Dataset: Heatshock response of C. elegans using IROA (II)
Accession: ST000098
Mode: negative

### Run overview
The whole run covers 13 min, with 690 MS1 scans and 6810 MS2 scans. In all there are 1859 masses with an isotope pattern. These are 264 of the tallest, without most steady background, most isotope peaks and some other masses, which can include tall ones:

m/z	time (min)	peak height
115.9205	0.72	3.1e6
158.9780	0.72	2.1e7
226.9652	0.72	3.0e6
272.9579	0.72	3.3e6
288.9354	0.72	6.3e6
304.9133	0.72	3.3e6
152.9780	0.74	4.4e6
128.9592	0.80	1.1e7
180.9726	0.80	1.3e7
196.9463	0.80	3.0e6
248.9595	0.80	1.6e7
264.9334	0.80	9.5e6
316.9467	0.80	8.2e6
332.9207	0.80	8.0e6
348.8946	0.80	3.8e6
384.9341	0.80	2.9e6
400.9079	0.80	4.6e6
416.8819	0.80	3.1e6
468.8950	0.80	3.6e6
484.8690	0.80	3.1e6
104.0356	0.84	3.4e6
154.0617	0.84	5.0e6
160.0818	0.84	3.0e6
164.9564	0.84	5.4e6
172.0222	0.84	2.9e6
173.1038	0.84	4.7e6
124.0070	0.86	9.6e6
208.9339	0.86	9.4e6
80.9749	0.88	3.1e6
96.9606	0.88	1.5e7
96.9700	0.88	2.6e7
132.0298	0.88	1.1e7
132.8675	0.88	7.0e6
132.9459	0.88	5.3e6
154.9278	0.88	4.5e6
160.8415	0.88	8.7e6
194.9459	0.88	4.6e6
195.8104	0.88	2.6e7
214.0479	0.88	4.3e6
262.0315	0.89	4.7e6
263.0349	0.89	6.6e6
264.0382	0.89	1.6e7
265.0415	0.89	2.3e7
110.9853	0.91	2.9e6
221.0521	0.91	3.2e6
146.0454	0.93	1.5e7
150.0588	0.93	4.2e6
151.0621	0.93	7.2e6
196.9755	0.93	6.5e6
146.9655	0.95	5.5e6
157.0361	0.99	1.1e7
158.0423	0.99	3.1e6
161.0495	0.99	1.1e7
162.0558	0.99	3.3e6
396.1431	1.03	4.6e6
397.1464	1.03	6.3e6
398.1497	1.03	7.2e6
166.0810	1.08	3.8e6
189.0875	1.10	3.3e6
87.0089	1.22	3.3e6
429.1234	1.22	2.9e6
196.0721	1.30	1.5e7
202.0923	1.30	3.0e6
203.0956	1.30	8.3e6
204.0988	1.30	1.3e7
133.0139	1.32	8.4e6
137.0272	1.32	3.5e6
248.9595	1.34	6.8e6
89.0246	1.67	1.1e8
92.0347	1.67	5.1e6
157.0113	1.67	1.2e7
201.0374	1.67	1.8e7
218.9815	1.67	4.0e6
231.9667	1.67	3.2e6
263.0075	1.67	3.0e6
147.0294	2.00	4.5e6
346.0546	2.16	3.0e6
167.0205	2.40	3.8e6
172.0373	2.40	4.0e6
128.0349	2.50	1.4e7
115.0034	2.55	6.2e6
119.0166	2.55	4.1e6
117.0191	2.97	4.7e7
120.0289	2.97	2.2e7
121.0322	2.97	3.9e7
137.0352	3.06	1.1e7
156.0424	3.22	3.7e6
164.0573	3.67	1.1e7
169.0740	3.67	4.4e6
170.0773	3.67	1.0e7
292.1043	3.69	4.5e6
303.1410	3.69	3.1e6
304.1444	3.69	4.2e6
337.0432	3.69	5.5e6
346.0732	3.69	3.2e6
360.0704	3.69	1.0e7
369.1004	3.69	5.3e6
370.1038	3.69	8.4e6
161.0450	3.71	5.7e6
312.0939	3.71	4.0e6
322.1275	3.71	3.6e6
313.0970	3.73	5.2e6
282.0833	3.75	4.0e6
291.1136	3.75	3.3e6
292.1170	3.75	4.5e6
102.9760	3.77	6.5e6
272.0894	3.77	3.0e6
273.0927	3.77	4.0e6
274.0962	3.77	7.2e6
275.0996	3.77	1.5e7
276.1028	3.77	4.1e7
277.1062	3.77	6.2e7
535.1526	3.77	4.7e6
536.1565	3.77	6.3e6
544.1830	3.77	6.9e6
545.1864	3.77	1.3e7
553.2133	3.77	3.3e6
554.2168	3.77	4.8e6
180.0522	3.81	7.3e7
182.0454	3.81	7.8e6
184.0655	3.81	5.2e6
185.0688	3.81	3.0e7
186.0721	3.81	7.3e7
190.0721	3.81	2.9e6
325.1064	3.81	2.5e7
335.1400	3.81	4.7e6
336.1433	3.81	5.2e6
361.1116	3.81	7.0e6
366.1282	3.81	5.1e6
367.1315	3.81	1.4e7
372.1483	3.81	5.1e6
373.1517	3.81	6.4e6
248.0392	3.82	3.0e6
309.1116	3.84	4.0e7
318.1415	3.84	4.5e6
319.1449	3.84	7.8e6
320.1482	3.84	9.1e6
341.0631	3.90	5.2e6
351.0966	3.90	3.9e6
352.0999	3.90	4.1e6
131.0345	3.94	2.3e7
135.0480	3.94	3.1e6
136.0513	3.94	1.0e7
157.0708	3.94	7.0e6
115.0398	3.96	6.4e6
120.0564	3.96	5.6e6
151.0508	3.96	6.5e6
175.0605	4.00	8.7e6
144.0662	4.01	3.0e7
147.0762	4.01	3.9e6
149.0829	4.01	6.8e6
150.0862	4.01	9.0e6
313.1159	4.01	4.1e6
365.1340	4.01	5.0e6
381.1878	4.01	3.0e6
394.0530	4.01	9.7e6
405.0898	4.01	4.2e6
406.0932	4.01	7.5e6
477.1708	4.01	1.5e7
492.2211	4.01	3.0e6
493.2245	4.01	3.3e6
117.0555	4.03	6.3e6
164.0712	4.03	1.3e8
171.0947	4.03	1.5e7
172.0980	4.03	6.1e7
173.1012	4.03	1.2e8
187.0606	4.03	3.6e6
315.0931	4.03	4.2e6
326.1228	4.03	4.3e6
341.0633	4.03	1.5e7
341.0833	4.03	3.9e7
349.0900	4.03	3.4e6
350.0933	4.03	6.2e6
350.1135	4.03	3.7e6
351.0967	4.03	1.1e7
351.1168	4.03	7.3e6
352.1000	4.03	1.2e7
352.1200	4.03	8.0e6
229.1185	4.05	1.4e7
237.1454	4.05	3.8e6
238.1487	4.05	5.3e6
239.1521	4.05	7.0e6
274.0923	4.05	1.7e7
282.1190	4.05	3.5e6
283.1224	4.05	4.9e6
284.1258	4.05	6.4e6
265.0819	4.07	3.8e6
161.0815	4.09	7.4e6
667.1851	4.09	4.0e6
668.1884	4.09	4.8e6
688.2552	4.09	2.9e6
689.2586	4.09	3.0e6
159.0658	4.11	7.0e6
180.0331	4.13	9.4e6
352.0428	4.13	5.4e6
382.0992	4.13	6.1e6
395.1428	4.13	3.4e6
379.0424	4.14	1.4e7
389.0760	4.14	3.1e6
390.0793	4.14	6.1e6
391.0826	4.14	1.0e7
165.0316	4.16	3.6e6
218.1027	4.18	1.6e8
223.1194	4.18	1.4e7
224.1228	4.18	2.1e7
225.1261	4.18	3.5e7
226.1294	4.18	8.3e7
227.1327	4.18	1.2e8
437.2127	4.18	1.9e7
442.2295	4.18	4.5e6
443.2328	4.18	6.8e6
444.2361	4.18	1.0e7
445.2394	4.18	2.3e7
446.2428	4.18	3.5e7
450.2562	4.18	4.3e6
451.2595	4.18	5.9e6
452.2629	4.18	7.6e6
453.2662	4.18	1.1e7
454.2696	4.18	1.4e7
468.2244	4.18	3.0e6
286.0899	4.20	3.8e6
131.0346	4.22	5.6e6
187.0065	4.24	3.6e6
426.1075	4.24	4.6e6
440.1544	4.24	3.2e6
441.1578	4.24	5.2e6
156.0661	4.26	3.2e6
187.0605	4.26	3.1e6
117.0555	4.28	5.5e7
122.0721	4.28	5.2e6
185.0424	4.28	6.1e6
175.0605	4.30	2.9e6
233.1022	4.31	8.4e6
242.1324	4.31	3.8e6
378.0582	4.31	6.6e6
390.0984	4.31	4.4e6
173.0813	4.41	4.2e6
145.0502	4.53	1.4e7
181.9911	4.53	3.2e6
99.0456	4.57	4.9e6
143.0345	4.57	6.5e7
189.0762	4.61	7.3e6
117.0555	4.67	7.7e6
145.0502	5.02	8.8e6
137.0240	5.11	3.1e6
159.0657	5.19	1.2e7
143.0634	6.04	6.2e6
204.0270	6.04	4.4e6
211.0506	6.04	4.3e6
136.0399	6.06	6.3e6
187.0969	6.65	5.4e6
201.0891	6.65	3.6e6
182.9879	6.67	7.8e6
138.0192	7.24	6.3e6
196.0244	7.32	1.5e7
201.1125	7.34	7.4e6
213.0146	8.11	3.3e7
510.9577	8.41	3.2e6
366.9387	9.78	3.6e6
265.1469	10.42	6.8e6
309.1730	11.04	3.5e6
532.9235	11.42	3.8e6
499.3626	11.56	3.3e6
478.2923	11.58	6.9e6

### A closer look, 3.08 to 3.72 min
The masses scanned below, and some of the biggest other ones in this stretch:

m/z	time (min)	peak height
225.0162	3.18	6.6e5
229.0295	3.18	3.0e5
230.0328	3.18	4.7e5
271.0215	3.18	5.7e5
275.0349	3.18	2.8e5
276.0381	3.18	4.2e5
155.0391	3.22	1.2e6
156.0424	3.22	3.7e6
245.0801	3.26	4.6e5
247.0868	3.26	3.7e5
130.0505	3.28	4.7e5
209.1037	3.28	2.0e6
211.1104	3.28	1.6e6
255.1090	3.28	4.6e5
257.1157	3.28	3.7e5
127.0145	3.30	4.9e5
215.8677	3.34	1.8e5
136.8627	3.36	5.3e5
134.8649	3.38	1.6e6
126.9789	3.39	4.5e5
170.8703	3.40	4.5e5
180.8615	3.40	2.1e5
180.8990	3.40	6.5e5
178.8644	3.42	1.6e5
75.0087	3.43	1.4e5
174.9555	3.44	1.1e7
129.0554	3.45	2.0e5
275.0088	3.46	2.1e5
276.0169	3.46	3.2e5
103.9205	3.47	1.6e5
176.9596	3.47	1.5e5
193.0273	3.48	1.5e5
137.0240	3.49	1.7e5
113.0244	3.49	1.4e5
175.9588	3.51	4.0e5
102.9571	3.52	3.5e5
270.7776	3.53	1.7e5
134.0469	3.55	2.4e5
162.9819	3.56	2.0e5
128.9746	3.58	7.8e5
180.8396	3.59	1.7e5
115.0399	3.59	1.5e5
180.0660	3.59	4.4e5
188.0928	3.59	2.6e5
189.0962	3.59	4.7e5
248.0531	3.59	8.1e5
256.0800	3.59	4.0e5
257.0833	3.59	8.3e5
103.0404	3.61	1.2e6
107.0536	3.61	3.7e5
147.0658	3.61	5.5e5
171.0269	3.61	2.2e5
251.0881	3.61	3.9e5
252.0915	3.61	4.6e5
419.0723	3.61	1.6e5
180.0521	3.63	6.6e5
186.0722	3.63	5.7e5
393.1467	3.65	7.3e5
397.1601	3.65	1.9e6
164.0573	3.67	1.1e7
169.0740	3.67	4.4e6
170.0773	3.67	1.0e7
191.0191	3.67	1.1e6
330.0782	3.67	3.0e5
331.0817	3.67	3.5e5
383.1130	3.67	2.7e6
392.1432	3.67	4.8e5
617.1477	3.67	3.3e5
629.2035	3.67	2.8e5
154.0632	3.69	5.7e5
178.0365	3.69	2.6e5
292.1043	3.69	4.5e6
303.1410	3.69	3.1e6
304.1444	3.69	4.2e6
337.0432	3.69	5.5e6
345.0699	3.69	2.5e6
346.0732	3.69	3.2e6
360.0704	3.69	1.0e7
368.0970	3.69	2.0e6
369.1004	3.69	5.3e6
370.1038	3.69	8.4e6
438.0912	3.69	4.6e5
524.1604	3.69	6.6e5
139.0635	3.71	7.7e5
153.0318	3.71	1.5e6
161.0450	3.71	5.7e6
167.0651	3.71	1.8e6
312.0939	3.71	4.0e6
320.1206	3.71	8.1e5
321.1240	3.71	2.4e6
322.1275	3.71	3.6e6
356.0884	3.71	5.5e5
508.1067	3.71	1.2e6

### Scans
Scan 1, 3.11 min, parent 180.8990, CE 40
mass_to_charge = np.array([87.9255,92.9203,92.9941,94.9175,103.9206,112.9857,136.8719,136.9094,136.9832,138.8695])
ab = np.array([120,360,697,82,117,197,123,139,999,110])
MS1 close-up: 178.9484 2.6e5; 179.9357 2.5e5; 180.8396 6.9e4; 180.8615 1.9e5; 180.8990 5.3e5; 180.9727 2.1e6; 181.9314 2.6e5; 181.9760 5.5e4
Likely inorganic or metal-containing ion. Estimated probability 0.80. The spectrum may be mixed.

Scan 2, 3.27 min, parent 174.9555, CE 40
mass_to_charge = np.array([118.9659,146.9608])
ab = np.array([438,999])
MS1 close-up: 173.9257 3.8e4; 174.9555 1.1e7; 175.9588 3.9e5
Likely calcium adduct ion: CaC3H3O6-. Estimated probability 0.89.

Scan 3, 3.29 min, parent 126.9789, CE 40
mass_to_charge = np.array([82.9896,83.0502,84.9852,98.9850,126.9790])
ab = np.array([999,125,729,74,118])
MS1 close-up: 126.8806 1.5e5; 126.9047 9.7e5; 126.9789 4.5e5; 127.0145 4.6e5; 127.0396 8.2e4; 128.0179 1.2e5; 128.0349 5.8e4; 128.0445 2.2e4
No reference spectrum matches. Formula: undetermined. Precursor loses CO2 to 82.9896. The spectrum may be mixed.

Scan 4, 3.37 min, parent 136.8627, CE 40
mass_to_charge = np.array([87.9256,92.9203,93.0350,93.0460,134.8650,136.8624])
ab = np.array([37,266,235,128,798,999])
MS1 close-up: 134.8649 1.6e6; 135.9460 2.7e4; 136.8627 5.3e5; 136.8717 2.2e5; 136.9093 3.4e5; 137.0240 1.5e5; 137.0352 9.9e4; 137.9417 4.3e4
Likely inorganic or metal-containing ion. Estimated probability 0.80. The spectrum may be mixed.

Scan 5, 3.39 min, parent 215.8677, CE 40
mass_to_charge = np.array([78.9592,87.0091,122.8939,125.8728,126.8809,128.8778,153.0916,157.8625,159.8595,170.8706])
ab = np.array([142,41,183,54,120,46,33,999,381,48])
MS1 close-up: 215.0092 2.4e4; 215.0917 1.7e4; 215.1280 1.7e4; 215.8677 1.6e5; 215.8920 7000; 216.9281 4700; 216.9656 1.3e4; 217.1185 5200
Likely inorganic or metal-containing ion. Estimated probability 0.80.

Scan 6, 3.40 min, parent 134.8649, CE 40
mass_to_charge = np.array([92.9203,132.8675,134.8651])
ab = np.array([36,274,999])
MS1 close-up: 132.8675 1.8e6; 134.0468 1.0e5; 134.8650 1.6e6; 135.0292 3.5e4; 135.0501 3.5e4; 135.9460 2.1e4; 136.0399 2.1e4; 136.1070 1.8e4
Likely inorganic or metal-containing ion. Estimated probability 0.80.

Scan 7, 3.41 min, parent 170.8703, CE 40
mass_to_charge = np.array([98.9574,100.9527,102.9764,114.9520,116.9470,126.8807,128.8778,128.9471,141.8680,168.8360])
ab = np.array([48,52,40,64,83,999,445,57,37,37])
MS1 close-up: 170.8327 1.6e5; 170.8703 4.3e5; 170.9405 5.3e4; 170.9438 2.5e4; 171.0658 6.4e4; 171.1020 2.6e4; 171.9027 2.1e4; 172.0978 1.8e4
Likely inorganic or metal-containing ion. Estimated probability 0.80.

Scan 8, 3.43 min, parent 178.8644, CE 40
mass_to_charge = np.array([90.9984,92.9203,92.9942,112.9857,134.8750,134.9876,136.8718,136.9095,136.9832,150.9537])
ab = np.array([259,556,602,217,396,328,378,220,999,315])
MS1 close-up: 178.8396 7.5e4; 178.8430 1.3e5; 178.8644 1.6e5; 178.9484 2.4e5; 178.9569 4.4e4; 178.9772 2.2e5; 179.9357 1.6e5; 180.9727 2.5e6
Likely inorganic or metal-containing ion. Estimated probability 0.80. The spectrum may be mixed.

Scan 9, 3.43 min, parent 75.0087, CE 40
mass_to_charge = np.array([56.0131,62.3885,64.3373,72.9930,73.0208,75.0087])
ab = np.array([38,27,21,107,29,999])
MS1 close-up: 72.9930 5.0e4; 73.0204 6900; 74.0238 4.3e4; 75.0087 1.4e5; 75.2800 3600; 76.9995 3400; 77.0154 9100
Tentative composition C2H3O3-. This scan alone may not settle the call.

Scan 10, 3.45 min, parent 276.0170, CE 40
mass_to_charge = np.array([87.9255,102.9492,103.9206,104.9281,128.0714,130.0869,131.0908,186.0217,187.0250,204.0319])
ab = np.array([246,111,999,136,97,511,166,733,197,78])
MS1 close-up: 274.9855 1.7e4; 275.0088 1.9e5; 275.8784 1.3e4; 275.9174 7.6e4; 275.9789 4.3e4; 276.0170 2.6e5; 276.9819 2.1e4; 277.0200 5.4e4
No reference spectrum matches. Formula: undetermined.

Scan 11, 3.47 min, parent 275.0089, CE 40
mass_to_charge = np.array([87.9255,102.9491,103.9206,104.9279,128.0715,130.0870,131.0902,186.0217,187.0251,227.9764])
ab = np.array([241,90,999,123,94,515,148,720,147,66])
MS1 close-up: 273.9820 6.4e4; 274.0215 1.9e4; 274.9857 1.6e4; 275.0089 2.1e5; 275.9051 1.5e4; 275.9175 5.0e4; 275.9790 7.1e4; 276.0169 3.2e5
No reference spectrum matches. Formula: undetermined.

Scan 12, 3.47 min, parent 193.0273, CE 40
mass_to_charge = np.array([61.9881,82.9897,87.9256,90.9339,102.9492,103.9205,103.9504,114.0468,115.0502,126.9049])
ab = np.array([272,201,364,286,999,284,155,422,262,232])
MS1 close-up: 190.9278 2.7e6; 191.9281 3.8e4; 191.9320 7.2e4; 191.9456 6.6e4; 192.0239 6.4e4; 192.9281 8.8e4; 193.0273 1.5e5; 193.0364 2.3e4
Likely inorganic or metal-containing ion. Estimated probability 0.80. The spectrum may be mixed.

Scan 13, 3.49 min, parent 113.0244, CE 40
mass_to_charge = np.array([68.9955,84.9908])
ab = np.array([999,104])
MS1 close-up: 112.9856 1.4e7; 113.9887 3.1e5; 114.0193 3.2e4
Tentative composition C5H5O3-. Much of the strong signal is not assigned to this ion. The spectrum may be mixed.

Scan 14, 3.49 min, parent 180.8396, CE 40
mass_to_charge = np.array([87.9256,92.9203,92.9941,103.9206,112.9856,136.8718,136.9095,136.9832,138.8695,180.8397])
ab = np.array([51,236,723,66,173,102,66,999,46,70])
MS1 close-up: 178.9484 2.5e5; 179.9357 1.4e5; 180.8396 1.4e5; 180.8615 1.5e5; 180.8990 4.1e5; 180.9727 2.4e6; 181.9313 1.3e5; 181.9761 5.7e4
Likely inorganic or metal-containing ion. Estimated probability 0.80. The spectrum may be mixed.

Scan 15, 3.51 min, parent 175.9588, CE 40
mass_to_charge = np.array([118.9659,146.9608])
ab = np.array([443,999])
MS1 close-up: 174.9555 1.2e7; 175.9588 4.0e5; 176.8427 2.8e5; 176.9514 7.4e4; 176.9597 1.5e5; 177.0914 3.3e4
Likely inorganic or metal-containing ion. Estimated probability 0.80.

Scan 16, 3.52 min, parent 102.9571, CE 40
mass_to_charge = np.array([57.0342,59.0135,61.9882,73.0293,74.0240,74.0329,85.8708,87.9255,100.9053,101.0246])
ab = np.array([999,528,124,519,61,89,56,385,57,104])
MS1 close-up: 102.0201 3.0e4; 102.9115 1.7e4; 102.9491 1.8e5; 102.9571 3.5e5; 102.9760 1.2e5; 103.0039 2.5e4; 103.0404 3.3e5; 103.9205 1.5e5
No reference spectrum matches. Formula: undetermined. The spectrum may be mixed.

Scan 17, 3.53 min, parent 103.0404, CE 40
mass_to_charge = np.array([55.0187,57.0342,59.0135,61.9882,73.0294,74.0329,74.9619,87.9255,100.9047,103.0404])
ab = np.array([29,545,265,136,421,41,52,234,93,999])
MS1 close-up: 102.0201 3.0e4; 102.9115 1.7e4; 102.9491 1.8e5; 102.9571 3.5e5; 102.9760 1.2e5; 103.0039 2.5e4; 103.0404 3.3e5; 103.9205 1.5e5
Tentative composition C4H7O3-. Estimated probability 0.82. The spectrum may be mixed.
Peak assignments: 55.0187 C3H3O-; 57.0342 C3H5O-; 59.0135 C2H3O2-; 73.0294 C3H5O2-; 103.0404 C4H7O3- (precursor)

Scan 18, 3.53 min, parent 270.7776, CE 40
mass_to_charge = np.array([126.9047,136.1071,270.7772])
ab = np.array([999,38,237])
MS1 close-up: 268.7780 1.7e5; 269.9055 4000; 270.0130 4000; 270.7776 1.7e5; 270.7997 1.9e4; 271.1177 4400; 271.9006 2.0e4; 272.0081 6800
Likely inorganic or metal-containing ion. Estimated probability 0.80.

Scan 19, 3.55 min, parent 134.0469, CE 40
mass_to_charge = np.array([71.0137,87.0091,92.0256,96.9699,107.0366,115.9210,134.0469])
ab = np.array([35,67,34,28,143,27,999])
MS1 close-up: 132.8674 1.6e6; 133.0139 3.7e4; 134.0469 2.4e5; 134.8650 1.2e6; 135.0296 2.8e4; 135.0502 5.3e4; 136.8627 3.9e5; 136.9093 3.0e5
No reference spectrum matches. Formula: undetermined. Precursor loses HCN to 107.0366.

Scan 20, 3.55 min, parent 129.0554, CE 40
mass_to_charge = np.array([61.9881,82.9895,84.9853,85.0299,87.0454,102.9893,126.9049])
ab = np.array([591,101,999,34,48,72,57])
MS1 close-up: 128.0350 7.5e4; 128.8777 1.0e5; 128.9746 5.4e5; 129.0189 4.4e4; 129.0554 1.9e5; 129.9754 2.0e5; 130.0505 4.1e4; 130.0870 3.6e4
The ion is C6H9O3-. Much of the strong signal is not assigned to this ion. The spectrum may be mixed.

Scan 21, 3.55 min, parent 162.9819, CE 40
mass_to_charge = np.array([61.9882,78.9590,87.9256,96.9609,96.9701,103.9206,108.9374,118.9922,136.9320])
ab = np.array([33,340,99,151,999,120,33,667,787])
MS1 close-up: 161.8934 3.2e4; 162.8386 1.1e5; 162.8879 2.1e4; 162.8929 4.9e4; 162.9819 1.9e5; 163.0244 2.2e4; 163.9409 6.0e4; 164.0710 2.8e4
Tentative composition C3F5O2-. This spectrum alone may not be enough to confirm it. Much of the strong signal is not assigned to this ion. The spectrum may be mixed.

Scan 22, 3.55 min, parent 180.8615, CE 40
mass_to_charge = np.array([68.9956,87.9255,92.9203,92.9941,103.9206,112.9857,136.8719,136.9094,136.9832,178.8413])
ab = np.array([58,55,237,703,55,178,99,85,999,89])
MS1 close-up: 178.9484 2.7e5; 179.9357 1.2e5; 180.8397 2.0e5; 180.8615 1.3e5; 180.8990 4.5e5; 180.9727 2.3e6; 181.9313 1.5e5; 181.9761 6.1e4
Likely inorganic or metal-containing ion. Estimated probability 0.80. The spectrum may be mixed.

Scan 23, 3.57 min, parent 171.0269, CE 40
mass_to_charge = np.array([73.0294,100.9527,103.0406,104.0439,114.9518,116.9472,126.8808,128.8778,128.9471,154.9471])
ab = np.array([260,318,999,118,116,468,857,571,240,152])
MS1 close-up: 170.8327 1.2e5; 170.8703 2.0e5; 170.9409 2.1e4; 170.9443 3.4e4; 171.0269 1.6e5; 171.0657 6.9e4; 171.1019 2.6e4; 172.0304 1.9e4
Tentative composition C5H8NaO5-. This ion alone may not settle the call. Much of the strong signal is not assigned to this ion. The spectrum may be mixed.

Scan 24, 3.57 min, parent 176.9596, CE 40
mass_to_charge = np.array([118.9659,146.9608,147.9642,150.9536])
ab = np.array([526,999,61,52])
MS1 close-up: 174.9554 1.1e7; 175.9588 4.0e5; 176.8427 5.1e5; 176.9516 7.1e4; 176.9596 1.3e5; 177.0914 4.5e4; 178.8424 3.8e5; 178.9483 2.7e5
Likely inorganic or metal-containing ion. Estimated probability 0.80. The spectrum may be mixed.

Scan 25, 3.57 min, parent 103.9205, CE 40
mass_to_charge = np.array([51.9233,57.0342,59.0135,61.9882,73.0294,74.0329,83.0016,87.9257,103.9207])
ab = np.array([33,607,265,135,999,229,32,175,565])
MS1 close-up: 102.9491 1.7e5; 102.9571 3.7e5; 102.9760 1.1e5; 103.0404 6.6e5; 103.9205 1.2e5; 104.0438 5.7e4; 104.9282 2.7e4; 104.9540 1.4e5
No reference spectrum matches. Formula: undetermined.

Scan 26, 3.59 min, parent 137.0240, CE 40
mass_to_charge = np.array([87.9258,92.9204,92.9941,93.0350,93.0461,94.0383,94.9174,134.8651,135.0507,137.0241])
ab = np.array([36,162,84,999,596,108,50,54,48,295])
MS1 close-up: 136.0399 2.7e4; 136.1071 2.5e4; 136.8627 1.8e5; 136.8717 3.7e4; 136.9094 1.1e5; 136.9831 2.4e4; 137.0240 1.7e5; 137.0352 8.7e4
The ion is C7H5O3-. Estimated probability 0.96.
Peak assignments: 93.0350 C6H5O-; 137.0241 C7H5O3- (precursor)

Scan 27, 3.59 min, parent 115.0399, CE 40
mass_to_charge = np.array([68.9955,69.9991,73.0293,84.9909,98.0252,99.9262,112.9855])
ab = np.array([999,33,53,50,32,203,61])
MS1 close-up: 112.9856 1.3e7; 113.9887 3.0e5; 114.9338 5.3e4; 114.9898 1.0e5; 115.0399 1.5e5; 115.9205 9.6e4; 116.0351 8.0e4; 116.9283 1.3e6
Tentative composition C5H7O3-. Much of the strong signal is not assigned to this ion. The spectrum may be mixed.

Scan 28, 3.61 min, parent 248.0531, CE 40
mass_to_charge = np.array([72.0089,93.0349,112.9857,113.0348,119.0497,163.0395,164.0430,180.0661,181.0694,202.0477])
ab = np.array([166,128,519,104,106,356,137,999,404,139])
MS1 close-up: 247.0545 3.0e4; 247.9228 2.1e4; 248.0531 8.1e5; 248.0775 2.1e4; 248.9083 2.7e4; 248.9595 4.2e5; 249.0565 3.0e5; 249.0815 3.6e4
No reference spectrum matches. Formula: undetermined. Precursor loses CH2O2 to 202.0477.

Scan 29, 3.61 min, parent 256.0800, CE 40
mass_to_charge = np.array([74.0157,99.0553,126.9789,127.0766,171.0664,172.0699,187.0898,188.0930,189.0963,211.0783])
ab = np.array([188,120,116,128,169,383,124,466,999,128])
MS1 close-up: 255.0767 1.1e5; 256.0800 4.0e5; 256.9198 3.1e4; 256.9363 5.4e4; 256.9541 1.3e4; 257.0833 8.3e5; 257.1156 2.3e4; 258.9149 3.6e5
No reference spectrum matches. Formula: undetermined.

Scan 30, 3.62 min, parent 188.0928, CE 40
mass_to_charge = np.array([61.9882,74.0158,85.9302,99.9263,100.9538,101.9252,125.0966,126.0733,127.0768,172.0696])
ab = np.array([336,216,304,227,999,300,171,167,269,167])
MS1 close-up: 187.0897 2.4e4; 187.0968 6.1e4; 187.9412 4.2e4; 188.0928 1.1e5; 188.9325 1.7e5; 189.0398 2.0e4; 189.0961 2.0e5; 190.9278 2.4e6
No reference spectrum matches. Formula: undetermined.

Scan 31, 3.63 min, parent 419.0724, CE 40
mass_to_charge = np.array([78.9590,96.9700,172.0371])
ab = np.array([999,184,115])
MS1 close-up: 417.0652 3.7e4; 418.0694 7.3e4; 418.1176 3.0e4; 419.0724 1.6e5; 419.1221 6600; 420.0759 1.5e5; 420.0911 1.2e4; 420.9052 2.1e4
Likely inorganic or metal-containing ion. Estimated probability 0.65.

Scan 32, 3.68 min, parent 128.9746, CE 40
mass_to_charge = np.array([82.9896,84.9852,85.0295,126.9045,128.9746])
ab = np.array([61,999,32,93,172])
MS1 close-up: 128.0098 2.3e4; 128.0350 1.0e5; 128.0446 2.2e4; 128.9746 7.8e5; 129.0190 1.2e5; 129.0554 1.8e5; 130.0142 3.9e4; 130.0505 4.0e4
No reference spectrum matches. Formula candidates: C5H2ClO2-, score 0.32. Precursor loses CO2 to 84.9852.

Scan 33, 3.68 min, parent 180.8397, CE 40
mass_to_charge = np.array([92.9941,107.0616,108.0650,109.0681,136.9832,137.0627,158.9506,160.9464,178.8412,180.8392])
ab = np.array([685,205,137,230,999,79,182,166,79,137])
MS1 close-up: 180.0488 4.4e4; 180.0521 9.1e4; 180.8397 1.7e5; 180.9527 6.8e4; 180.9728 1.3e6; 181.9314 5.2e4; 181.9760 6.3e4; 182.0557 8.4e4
Likely inorganic or metal-containing ion. This scan alone may not settle the call. Estimated probability 0.78. The spectrum may be mixed.

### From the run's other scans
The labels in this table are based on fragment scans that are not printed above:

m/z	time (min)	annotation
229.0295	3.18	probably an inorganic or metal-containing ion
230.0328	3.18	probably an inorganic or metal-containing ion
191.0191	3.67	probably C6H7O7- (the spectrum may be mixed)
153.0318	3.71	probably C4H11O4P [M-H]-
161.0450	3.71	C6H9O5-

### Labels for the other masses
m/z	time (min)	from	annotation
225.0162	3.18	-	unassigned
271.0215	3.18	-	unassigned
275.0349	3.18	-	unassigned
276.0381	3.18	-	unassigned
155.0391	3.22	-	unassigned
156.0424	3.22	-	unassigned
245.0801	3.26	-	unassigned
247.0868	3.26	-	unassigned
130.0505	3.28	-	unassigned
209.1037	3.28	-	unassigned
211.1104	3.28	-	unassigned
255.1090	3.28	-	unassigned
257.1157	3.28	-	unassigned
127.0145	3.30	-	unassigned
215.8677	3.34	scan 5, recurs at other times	probably an inorganic or metal-containing ion (perhaps background, or a peak's tail)
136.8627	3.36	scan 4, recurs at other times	probably an inorganic or metal-containing ion (perhaps background, or a peak's tail)
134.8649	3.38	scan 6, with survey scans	probably an isotope peak of 132.8674
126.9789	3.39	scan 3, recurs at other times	unassigned (perhaps background, or a peak's tail)
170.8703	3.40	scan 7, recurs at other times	probably an inorganic or metal-containing ion (perhaps background, or a peak's tail)
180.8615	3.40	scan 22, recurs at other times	probably an inorganic or metal-containing ion (perhaps background, or a peak's tail)
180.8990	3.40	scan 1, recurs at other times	probably an inorganic or metal-containing ion (perhaps background, or a peak's tail)
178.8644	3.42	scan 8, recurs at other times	probably an inorganic or metal-containing ion (perhaps background, or a peak's tail)
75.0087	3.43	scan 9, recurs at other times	tentatively C2H3O3- (perhaps background, or a peak's tail)
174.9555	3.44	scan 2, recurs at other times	probably a calcium adduct ion (perhaps background, or a peak's tail)
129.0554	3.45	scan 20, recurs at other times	probably C6H9O3- (the spectrum may be mixed) (perhaps background, or a peak's tail)
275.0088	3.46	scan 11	unassigned
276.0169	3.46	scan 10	unassigned
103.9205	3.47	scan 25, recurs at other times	unassigned (perhaps background, or a peak's tail)
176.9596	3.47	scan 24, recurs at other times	probably an inorganic or metal-containing ion (perhaps background, or a peak's tail)
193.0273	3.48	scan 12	probably an inorganic or metal-containing ion
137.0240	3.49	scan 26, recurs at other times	C7H5O3- (perhaps background, or a peak's tail)
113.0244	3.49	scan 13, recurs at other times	tentatively C5H5O3- (the spectrum may be mixed) (perhaps background, or a peak's tail)
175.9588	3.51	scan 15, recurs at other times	probably an inorganic or metal-containing ion (perhaps background, or a peak's tail)
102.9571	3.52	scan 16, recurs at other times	unassigned (perhaps background, or a peak's tail)
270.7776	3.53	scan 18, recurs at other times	probably an inorganic or metal-containing ion (perhaps background, or a peak's tail)
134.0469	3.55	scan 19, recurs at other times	unassigned (perhaps background, or a peak's tail)
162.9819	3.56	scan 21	tentatively C3F5O2- (the spectrum may be mixed)
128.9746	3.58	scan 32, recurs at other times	unassigned (perhaps background, or a peak's tail)
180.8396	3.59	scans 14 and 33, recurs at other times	probably an inorganic or metal-containing ion (perhaps background, or a peak's tail)
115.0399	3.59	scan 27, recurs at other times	tentatively C5H7O3- (the spectrum may be mixed) (perhaps background, or a peak's tail)
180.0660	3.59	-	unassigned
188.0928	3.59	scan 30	unassigned
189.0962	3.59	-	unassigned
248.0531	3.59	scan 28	unassigned
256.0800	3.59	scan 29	unassigned
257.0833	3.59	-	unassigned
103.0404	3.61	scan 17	tentatively C4H7O3- (the spectrum may be mixed)
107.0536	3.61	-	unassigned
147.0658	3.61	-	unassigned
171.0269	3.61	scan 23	tentatively C5H8NaO5- (the spectrum may be mixed)
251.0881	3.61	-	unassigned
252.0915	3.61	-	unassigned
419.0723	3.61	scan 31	probably an inorganic or metal-containing ion
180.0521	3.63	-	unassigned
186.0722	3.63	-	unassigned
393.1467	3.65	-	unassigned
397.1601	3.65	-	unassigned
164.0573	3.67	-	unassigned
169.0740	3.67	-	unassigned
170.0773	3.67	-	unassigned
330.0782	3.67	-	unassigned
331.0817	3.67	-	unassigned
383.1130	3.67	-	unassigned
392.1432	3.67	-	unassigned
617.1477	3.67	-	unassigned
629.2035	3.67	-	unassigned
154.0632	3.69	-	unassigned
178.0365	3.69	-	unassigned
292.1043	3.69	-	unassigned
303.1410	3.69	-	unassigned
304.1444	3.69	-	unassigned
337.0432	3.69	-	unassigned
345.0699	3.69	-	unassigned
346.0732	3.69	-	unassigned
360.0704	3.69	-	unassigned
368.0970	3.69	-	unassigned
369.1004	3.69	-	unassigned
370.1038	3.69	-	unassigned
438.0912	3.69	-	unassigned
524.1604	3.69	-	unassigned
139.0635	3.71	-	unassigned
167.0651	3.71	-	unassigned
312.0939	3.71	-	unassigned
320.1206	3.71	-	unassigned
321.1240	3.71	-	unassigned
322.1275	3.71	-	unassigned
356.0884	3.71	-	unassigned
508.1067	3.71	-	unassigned